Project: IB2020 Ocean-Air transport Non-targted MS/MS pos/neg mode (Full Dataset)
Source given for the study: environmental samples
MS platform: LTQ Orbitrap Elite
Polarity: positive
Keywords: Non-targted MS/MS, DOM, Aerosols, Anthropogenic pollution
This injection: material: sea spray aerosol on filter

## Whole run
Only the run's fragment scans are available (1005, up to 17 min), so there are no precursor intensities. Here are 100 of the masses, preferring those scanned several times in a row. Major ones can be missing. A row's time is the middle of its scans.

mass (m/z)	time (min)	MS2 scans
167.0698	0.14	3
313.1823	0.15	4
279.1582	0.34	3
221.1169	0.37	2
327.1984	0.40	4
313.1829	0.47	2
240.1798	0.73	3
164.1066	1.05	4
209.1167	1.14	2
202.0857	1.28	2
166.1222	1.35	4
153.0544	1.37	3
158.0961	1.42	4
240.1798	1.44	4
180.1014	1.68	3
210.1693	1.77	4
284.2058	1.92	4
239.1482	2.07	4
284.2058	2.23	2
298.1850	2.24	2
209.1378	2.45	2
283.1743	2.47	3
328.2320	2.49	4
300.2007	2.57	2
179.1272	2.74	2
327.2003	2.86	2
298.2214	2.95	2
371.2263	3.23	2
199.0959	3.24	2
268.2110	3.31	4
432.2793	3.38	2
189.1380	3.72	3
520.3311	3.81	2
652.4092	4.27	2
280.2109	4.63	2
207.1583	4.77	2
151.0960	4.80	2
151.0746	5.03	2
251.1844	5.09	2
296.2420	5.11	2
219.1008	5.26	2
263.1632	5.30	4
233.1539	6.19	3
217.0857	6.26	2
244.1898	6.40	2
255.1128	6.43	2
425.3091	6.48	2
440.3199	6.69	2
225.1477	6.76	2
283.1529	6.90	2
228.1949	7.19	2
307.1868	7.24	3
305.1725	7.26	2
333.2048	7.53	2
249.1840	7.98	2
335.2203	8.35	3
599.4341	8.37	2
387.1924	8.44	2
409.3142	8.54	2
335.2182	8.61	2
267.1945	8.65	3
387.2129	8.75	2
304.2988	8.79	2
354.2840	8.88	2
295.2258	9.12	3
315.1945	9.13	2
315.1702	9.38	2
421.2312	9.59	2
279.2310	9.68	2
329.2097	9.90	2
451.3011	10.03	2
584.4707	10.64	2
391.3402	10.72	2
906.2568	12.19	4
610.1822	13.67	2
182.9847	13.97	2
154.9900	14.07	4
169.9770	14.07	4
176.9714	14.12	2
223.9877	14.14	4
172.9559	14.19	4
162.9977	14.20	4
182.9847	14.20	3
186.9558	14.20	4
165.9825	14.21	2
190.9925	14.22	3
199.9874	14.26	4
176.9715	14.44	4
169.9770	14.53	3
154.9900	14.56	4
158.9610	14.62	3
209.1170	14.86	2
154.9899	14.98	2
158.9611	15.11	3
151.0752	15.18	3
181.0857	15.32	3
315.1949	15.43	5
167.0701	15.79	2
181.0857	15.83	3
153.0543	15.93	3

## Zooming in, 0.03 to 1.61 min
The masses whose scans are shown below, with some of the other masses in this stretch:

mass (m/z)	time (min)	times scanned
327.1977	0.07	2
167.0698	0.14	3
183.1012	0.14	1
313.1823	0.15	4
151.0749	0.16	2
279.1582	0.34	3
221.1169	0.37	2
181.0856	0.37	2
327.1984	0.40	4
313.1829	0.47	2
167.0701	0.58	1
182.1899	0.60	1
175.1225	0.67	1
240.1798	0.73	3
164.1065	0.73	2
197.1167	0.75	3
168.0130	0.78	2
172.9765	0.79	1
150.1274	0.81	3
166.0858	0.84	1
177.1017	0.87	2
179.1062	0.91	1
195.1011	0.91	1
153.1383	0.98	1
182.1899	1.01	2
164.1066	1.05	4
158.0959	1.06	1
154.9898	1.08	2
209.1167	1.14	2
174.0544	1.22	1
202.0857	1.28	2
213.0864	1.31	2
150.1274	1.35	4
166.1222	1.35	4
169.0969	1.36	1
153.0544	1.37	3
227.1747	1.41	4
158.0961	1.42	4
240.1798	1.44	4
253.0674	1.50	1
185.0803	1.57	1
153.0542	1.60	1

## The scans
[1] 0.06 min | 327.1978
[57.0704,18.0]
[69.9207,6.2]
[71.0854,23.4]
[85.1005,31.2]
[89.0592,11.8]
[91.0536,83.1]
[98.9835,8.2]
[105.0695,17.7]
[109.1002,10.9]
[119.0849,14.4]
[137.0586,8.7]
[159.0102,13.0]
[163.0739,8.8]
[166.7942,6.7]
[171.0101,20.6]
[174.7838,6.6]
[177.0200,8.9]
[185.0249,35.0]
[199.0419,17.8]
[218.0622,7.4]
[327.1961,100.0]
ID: C18H31O3S+; most likely C18H30O3S as [M+H]+. No structure assigned. (p = 0.98). Likely class: Benzene and substituted derivatives.
Structure candidates for C18H30O3S [M+H]+, most likely first:
- 4-dodecan-3-ylbenzenesulfonic acid, CCCCCCCCCC(CC)c1ccc(S(=O)(=O)O)cc1: 0.19
- Dodecylbenzenesulfonic acid, CCCCCCCCCCCCc1ccc(S(=O)(=O)O)cc1: 0.17
- 4-dodecan-2-ylbenzenesulfonic acid, CCCCCCCCCCC(C)c1ccc(S(=O)(=O)O)cc1: 0.05
- 3-dodecylbenzenesulfonic acid, CCCCCCCCCCCCc1cccc(S(=O)(=O)O)c1: 0.04
- none of these: 0.55
Peak assignments:
- 327.1961: C18H31O3S+ (precursor)
- 199.0419: C9H11O3S+
- 185.0249: C8H9O3S+
- 171.0101: C7H7O3S+
- 163.0739: C10H11O2+
- 159.0102: C6H7O3S+
- 137.0586: C8H9O2+
- 119.0849: C9H11+
- 109.1002: C8H13+
- 105.0695: C8H9+
- 91.0536: C7H7+
- 85.1005: C6H13+
- 71.0854: C5H11+
- 57.0704: C4H9+

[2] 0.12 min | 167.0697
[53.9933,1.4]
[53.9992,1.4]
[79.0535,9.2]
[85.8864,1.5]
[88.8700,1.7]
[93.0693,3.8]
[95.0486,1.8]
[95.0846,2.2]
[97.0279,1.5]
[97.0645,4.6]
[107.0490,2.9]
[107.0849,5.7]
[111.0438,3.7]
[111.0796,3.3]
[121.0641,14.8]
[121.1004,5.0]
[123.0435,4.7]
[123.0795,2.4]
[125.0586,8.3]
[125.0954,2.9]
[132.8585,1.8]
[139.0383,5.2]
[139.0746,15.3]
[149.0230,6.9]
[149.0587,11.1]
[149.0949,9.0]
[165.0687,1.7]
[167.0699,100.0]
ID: Composition C9H11O3+; not identified further. (p = 1.00).
Peak assignments:
- 167.0699: C9H11O3+ (precursor)
- 149.0587: C9H9O2+
- 139.0746: C8H11O2+
- 139.0383: C7H7O3+
- 125.0586: C7H9O2+
- 123.0795: C8H11O+
- 123.0435: C7H7O2+
- 121.0641: C8H9O+
- 111.0796: C7H11O+
- 111.0438: C6H7O2+
- 107.0490: C7H7O+
- 97.0645: C6H9O+
- 97.0279: C5H5O2+
- 95.0846: C7H11+
- 95.0486: C6H7O+
- 93.0693: C7H9+
- 79.0535: C6H7+

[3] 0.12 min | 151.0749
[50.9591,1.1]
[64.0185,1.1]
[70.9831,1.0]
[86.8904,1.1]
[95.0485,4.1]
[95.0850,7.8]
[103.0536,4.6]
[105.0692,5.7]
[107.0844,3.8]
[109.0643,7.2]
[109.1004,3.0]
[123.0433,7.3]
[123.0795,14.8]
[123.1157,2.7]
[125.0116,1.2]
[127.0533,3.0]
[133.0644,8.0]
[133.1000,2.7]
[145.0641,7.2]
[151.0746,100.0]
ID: Composition C9H11O2+; not identified further. (p = 1.00).
Peak assignments:
- 151.0746: C9H11O2+ (precursor)
- 133.0644: C9H9O+
- 123.0795: C8H11O+
- 123.0433: C7H7O2+
- 109.0643: C7H9O+
- 107.0844: C8H11+
- 105.0692: C8H9+
- 103.0536: C8H7+
- 95.0850: C7H11+
- 95.0485: C6H7O+

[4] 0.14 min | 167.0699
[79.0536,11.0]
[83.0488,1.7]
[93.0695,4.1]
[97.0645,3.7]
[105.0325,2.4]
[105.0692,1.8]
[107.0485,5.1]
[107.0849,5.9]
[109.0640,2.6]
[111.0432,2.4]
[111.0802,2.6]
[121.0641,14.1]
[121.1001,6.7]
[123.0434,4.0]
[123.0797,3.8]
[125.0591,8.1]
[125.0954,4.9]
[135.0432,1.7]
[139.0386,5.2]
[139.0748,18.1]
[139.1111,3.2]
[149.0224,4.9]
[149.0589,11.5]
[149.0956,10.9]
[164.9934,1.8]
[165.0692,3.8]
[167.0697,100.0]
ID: Composition C9H11O3+; not identified further. (p = 1.00).
Peak assignments:
- 167.0697: C9H11O3+ (precursor)
- 149.0589: C9H9O2+
- 139.0748: C8H11O2+
- 139.0386: C7H7O3+
- 135.0432: C8H7O2+
- 125.0591: C7H9O2+
- 123.0797: C8H11O+
- 123.0434: C7H7O2+
- 121.0641: C8H9O+
- 111.0802: C7H11O+
- 111.0432: C6H7O2+
- 109.0640: C7H9O+
- 107.0485: C7H7O+
- 105.0692: C8H9+
- 105.0325: C7H5O+
- 97.0645: C6H9O+
- 93.0695: C7H9+
- 83.0488: C5H7O+
- 79.0536: C6H7+

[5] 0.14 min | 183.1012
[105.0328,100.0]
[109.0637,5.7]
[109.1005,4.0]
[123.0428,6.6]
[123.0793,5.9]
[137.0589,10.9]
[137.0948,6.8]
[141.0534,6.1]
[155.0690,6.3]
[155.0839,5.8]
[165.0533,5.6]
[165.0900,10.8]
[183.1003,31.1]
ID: C10H15O3+; most likely C10H14O3 as [M+H]+. No structure assigned. (p = 0.95).
Peak assignments:
- 183.1003: C10H15O3+ (precursor)
- 165.0900: C10H13O2+
- 155.0690: C8H11O3+
- 141.0534: C7H9O3+
- 137.0948: C9H13O+
- 137.0589: C8H9O2+
- 123.0793: C8H11O+
- 123.0428: C7H7O2+
- 109.1005: C8H13+
- 109.0637: C7H9O+
- 105.0328: C7H5O+

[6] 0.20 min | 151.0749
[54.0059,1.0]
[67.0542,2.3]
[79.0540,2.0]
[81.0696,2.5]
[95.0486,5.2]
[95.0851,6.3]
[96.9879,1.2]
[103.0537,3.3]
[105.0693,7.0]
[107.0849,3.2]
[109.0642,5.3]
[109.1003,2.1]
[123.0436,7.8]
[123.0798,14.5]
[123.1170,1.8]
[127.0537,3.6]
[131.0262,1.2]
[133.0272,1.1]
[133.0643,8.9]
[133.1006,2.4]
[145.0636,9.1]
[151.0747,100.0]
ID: Composition C9H11O2+; not identified further. (p = 1.00).
Peak assignments:
- 151.0747: C9H11O2+ (precursor)
- 133.0643: C9H9O+
- 123.0798: C8H11O+
- 123.0436: C7H7O2+
- 109.0642: C7H9O+
- 107.0849: C8H11+
- 105.0693: C8H9+
- 103.0537: C8H7+
- 95.0851: C7H11+
- 95.0486: C6H7O+
- 81.0696: C6H9+
- 79.0540: C6H7+
- 67.0542: C5H7+

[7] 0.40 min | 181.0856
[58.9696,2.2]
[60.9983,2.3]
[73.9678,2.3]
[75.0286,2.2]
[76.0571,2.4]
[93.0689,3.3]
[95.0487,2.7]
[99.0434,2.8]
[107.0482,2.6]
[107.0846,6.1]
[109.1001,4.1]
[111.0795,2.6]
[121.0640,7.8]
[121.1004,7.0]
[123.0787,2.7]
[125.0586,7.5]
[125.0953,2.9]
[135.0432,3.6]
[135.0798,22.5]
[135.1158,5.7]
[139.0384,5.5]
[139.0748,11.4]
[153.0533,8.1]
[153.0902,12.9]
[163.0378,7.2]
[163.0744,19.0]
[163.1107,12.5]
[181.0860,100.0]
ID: C10H13O3+; most likely C10H12O3 as [M+H]+. No structure assigned. (p = 0.83).
Peak assignments:
- 181.0860: C10H13O3+ (precursor)
- 163.0744: C10H11O2+
- 153.0902: C9H13O2+
- 153.0533: C8H9O3+
- 139.0748: C8H11O2+
- 139.0384: C7H7O3+
- 135.0798: C9H11O+
- 135.0432: C8H7O2+
- 125.0953: C8H13O+
- 125.0586: C7H9O2+
- 121.0640: C8H9O+
- 111.0795: C7H11O+
- 109.1001: C8H13+
- 107.0846: C8H11+
- 107.0482: C7H7O+
- 99.0434: C5H7O2+
- 95.0487: C6H7O+
- 93.0689: C7H9+

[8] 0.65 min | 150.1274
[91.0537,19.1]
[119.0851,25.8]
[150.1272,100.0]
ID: Composition C10H16N+; not identified further. (p = 1.00). Likely class: Benzene and substituted derivatives.
Peak assignments:
- 150.1272: C10H16N+ (precursor)
- 119.0851: C9H11+
- 91.0537: C7H7+

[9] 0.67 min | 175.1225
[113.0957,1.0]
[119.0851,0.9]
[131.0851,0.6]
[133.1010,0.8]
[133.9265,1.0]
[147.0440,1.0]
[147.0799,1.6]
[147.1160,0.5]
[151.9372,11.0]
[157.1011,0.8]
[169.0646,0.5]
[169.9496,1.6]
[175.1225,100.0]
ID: Best ion formula, uncertain: C11H15N2+. The call may need more than this one scan.

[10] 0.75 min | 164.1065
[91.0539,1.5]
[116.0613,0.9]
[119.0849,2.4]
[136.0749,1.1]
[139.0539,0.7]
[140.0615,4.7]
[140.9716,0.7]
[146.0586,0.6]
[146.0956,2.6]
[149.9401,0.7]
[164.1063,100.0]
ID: C10H14NO+; most likely C10H13NO as [M+H]+. No structure assigned. (p = 0.86).
Peak assignments:
- 164.1063: C10H14NO+ (precursor)
- 146.0956: C10H12N+
- 136.0749: C8H10NO+
- 119.0849: C9H11+
- 116.0613: C9H8+•
- 91.0539: C7H7+

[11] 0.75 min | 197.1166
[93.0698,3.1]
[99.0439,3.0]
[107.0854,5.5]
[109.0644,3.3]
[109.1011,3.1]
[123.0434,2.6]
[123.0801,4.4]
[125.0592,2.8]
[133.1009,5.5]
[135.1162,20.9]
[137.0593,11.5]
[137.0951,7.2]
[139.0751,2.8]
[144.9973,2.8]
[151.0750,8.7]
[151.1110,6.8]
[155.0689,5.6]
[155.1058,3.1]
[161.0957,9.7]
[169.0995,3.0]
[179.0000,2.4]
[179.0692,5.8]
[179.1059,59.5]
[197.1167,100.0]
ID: Level 3: C11H16O3 | [M+H]+ | Loliolide or isomer | CC1(C)CC(O)CC2(C)OC(=O)C=C12.
Peak assignments:
- 197.1167: C11H17O3+ (precursor)
- 179.1059: C11H15O2+
- 161.0957: C11H13O+
- 151.1110: C10H15O+
- 151.0750: C9H11O2+
- 137.0951: C9H13O+
- 137.0593: C8H9O2+
- 135.1162: C10H15+
- 133.1009: C10H13+
- 123.0801: C8H11O+
- 123.0434: C7H7O2+
- 109.1011: C8H13+
- 109.0644: C7H9O+
- 107.0854: C8H11+
- 99.0439: C5H7O2+
- 93.0698: C7H9+

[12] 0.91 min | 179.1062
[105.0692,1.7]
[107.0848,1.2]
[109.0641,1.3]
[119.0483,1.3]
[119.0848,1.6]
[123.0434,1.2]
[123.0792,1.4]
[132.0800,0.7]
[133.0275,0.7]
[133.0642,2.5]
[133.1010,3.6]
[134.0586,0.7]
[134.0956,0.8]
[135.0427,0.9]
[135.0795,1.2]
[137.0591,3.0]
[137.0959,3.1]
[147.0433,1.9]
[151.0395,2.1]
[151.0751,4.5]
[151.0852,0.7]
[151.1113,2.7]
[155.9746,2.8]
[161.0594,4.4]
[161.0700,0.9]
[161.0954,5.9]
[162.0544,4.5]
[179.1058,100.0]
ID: Composition C11H15O2+; not identified further. (p = 1.00).
Peak assignments:
- 179.1058: C11H15O2+ (precursor)
- 161.0954: C11H13O+
- 151.1113: C10H15O+
- 151.0751: C9H11O2+
- 137.0959: C9H13O+
- 137.0591: C8H9O2+
- 135.0795: C9H11O+
- 135.0427: C8H7O2+
- 133.1010: C10H13+
- 133.0642: C9H9O+
- 123.0792: C8H11O+
- 123.0434: C7H7O2+
- 119.0848: C9H11+
- 119.0483: C8H7O+
- 109.0641: C7H9O+
- 107.0848: C8H11+
- 105.0692: C8H9+

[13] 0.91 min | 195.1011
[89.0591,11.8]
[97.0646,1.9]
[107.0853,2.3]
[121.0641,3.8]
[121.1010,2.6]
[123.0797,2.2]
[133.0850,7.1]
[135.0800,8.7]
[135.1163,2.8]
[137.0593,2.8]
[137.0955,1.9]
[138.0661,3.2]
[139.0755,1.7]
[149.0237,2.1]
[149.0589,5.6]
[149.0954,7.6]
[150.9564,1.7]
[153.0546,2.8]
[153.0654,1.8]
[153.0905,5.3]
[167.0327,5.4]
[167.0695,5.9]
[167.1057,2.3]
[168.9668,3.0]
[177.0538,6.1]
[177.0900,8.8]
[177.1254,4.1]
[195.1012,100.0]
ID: Composition C11H15O3+; not identified further. (p = 1.00).
Peak assignments:
- 195.1012: C11H15O3+ (precursor)
- 177.0900: C11H13O2+
- 167.1057: C10H15O2+
- 167.0695: C9H11O3+
- 153.0905: C9H13O2+
- 153.0546: C8H9O3+
- 149.0954: C10H13O+
- 149.0589: C9H9O2+
- 139.0755: C8H11O2+
- 138.0661: C8H10O2+•
- 137.0955: C9H13O+
- 137.0593: C8H9O2+
- 135.0800: C9H11O+
- 123.0797: C8H11O+
- 121.1010: C9H13+
- 121.0641: C8H9O+
- 107.0853: C8H11+
- 97.0646: C6H9O+

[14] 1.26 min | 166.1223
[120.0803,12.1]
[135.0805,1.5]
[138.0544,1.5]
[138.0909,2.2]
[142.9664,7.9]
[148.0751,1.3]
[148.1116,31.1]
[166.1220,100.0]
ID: Composition C10H16NO+; not identified further. (p = 1.00).
Peak assignments:
- 166.1220: C10H16NO+ (precursor)
- 148.1116: C10H14N+
- 138.0909: C8H12NO+
- 135.0805: C9H11O+
- 120.0803: C8H10N+

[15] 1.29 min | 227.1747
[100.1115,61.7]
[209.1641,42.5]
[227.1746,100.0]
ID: Composition C12H23N2O2+; not identified further. (p = 1.00).
Peak assignments:
- 227.1746: C12H23N2O2+ (precursor)
- 209.1641: C12H21N2O+
- 100.1115: C6H14N+

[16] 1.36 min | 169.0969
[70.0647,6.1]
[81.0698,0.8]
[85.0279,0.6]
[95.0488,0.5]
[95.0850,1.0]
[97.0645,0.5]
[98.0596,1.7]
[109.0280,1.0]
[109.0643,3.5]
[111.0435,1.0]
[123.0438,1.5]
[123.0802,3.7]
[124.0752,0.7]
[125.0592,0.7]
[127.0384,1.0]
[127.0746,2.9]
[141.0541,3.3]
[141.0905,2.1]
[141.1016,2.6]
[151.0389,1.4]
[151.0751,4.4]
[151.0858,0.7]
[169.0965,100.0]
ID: C8H13N2O2+; most likely C8H12N2O2 as [M+H]+. No structure assigned. (p = 0.85).
Structure candidates for C8H12N2O2 [M+H]+, most likely first:
- Cyclo(-Ala-Pro), CC1N=C(O)C2CCCN2C1=O: 0.47
- none of these: 0.53
Peak assignments:
- 169.0965: C8H13N2O2+ (precursor)
- 151.0858: C8H11N2O+
- 141.1016: C7H13N2O+
- 127.0746: C7H11O2+
- 125.0592: C7H9O2+
- 124.0752: C7H10NO+
- 123.0438: C7H7O2+
- 111.0435: C6H7O2+
- 109.0643: C7H9O+
- 109.0280: C6H5O2+
- 98.0596: C5H8NO+
- 97.0645: C6H9O+
- 95.0850: C7H11+
- 95.0488: C6H7O+
- 85.0279: C4H5O2+
- 81.0698: C6H9+
- 70.0647: C4H8N+

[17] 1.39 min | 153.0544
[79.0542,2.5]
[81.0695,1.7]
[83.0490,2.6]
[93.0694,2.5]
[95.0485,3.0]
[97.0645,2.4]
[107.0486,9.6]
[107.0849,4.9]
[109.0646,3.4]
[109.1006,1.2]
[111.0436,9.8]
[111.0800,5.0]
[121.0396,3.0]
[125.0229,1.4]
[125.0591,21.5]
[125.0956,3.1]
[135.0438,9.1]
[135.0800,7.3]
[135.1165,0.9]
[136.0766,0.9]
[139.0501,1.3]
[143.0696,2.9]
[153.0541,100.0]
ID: Composition C8H9O3+; not identified further. (p = 1.00).
Peak assignments:
- 153.0541: C8H9O3+ (precursor)
- 135.0438: C8H7O2+
- 125.0591: C7H9O2+
- 125.0229: C6H5O3+
- 111.0436: C6H7O2+
- 109.0646: C7H9O+
- 107.0486: C7H7O+
- 97.0645: C6H9O+
- 95.0485: C6H7O+
- 83.0490: C5H7O+
- 81.0695: C6H9+
- 79.0542: C6H7+

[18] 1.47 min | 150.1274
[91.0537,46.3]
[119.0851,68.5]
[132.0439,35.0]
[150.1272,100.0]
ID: Composition C10H16N+; not identified further. (p = 1.00).
Peak assignments:
- 150.1272: C10H16N+ (precursor)
- 119.0851: C9H11+
- 91.0537: C7H7+

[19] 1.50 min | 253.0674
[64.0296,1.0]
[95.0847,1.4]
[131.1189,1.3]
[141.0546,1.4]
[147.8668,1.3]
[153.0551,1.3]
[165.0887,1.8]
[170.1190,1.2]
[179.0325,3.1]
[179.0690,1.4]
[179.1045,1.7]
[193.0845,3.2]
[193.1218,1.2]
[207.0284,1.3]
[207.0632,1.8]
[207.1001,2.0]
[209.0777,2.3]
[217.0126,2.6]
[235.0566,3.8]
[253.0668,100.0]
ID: Best ion formula, uncertain: C10H14NaO6+.

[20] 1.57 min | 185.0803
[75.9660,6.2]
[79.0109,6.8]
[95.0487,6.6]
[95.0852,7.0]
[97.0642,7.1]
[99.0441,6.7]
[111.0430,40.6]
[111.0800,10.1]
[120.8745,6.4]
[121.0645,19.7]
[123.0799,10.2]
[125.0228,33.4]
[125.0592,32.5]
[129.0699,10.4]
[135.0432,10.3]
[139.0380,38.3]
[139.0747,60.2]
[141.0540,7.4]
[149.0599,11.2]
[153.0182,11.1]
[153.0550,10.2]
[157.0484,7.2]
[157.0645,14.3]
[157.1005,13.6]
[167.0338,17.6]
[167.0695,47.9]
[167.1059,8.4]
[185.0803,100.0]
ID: C9H13O4+; most likely C9H12O4 as [M+H]+. No structure assigned. (p = 0.83).
Peak assignments:
- 185.0803: C9H13O4+ (precursor)
- 167.0695: C9H11O3+
- 157.0484: C7H9O4+
- 149.0599: C9H9O2+
- 141.0540: C7H9O3+
- 139.0747: C8H11O2+
- 139.0380: C7H7O3+
- 135.0432: C8H7O2+
- 125.0592: C7H9O2+
- 125.0228: C6H5O3+
- 123.0799: C8H11O+
- 121.0645: C8H9O+
- 111.0800: C7H11O+
- 111.0430: C6H7O2+
- 99.0441: C5H7O2+
- 97.0642: C6H9O+
- 95.0852: C7H11+
- 95.0487: C6H7O+

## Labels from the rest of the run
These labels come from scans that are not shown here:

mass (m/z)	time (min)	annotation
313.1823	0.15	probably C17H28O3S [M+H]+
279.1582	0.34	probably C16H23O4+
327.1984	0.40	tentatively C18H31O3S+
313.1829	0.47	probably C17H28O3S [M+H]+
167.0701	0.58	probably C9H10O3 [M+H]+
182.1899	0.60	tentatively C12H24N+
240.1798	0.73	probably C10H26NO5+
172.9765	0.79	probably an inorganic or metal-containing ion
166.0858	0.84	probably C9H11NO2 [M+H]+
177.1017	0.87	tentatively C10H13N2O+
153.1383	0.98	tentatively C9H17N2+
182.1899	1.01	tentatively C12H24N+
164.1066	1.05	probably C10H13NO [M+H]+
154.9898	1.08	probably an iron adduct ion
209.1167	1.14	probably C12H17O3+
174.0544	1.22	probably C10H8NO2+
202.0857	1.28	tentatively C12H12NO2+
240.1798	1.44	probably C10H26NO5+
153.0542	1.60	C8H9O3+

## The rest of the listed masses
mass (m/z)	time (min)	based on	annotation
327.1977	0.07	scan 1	probably C18H30O3S [M+H]+
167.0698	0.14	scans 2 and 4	C9H11O3+
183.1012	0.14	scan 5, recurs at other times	probably C10H14O3 [M+H]+ (perhaps background, or a peak's tail)
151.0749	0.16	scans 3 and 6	C9H11O2+
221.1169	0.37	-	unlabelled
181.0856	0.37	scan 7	probably C10H12O3 [M+H]+
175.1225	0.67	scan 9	tentatively C11H15N2+
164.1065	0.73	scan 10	probably C10H13NO [M+H]+
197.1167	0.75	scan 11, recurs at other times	tentatively Loliolide or an isomer, C11H16O3 [M+H]+ (perhaps background, or a peak's tail)
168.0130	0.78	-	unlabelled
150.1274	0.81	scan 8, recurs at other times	C10H16N+ (perhaps background, or a peak's tail)
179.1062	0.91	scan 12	C11H15O2+
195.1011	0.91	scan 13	C11H15O3+
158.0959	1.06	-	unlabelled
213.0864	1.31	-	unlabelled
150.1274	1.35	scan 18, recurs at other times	C10H16N+ (perhaps background, or a peak's tail)
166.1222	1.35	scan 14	C10H16NO+
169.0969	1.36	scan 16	probably C8H12N2O2 [M+H]+
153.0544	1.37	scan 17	C8H9O3+
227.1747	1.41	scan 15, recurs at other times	C12H23N2O2+ (perhaps background, or a peak's tail)
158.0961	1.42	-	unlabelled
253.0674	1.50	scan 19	tentatively C10H14NaO6+
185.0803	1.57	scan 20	probably C9H12O4 [M+H]+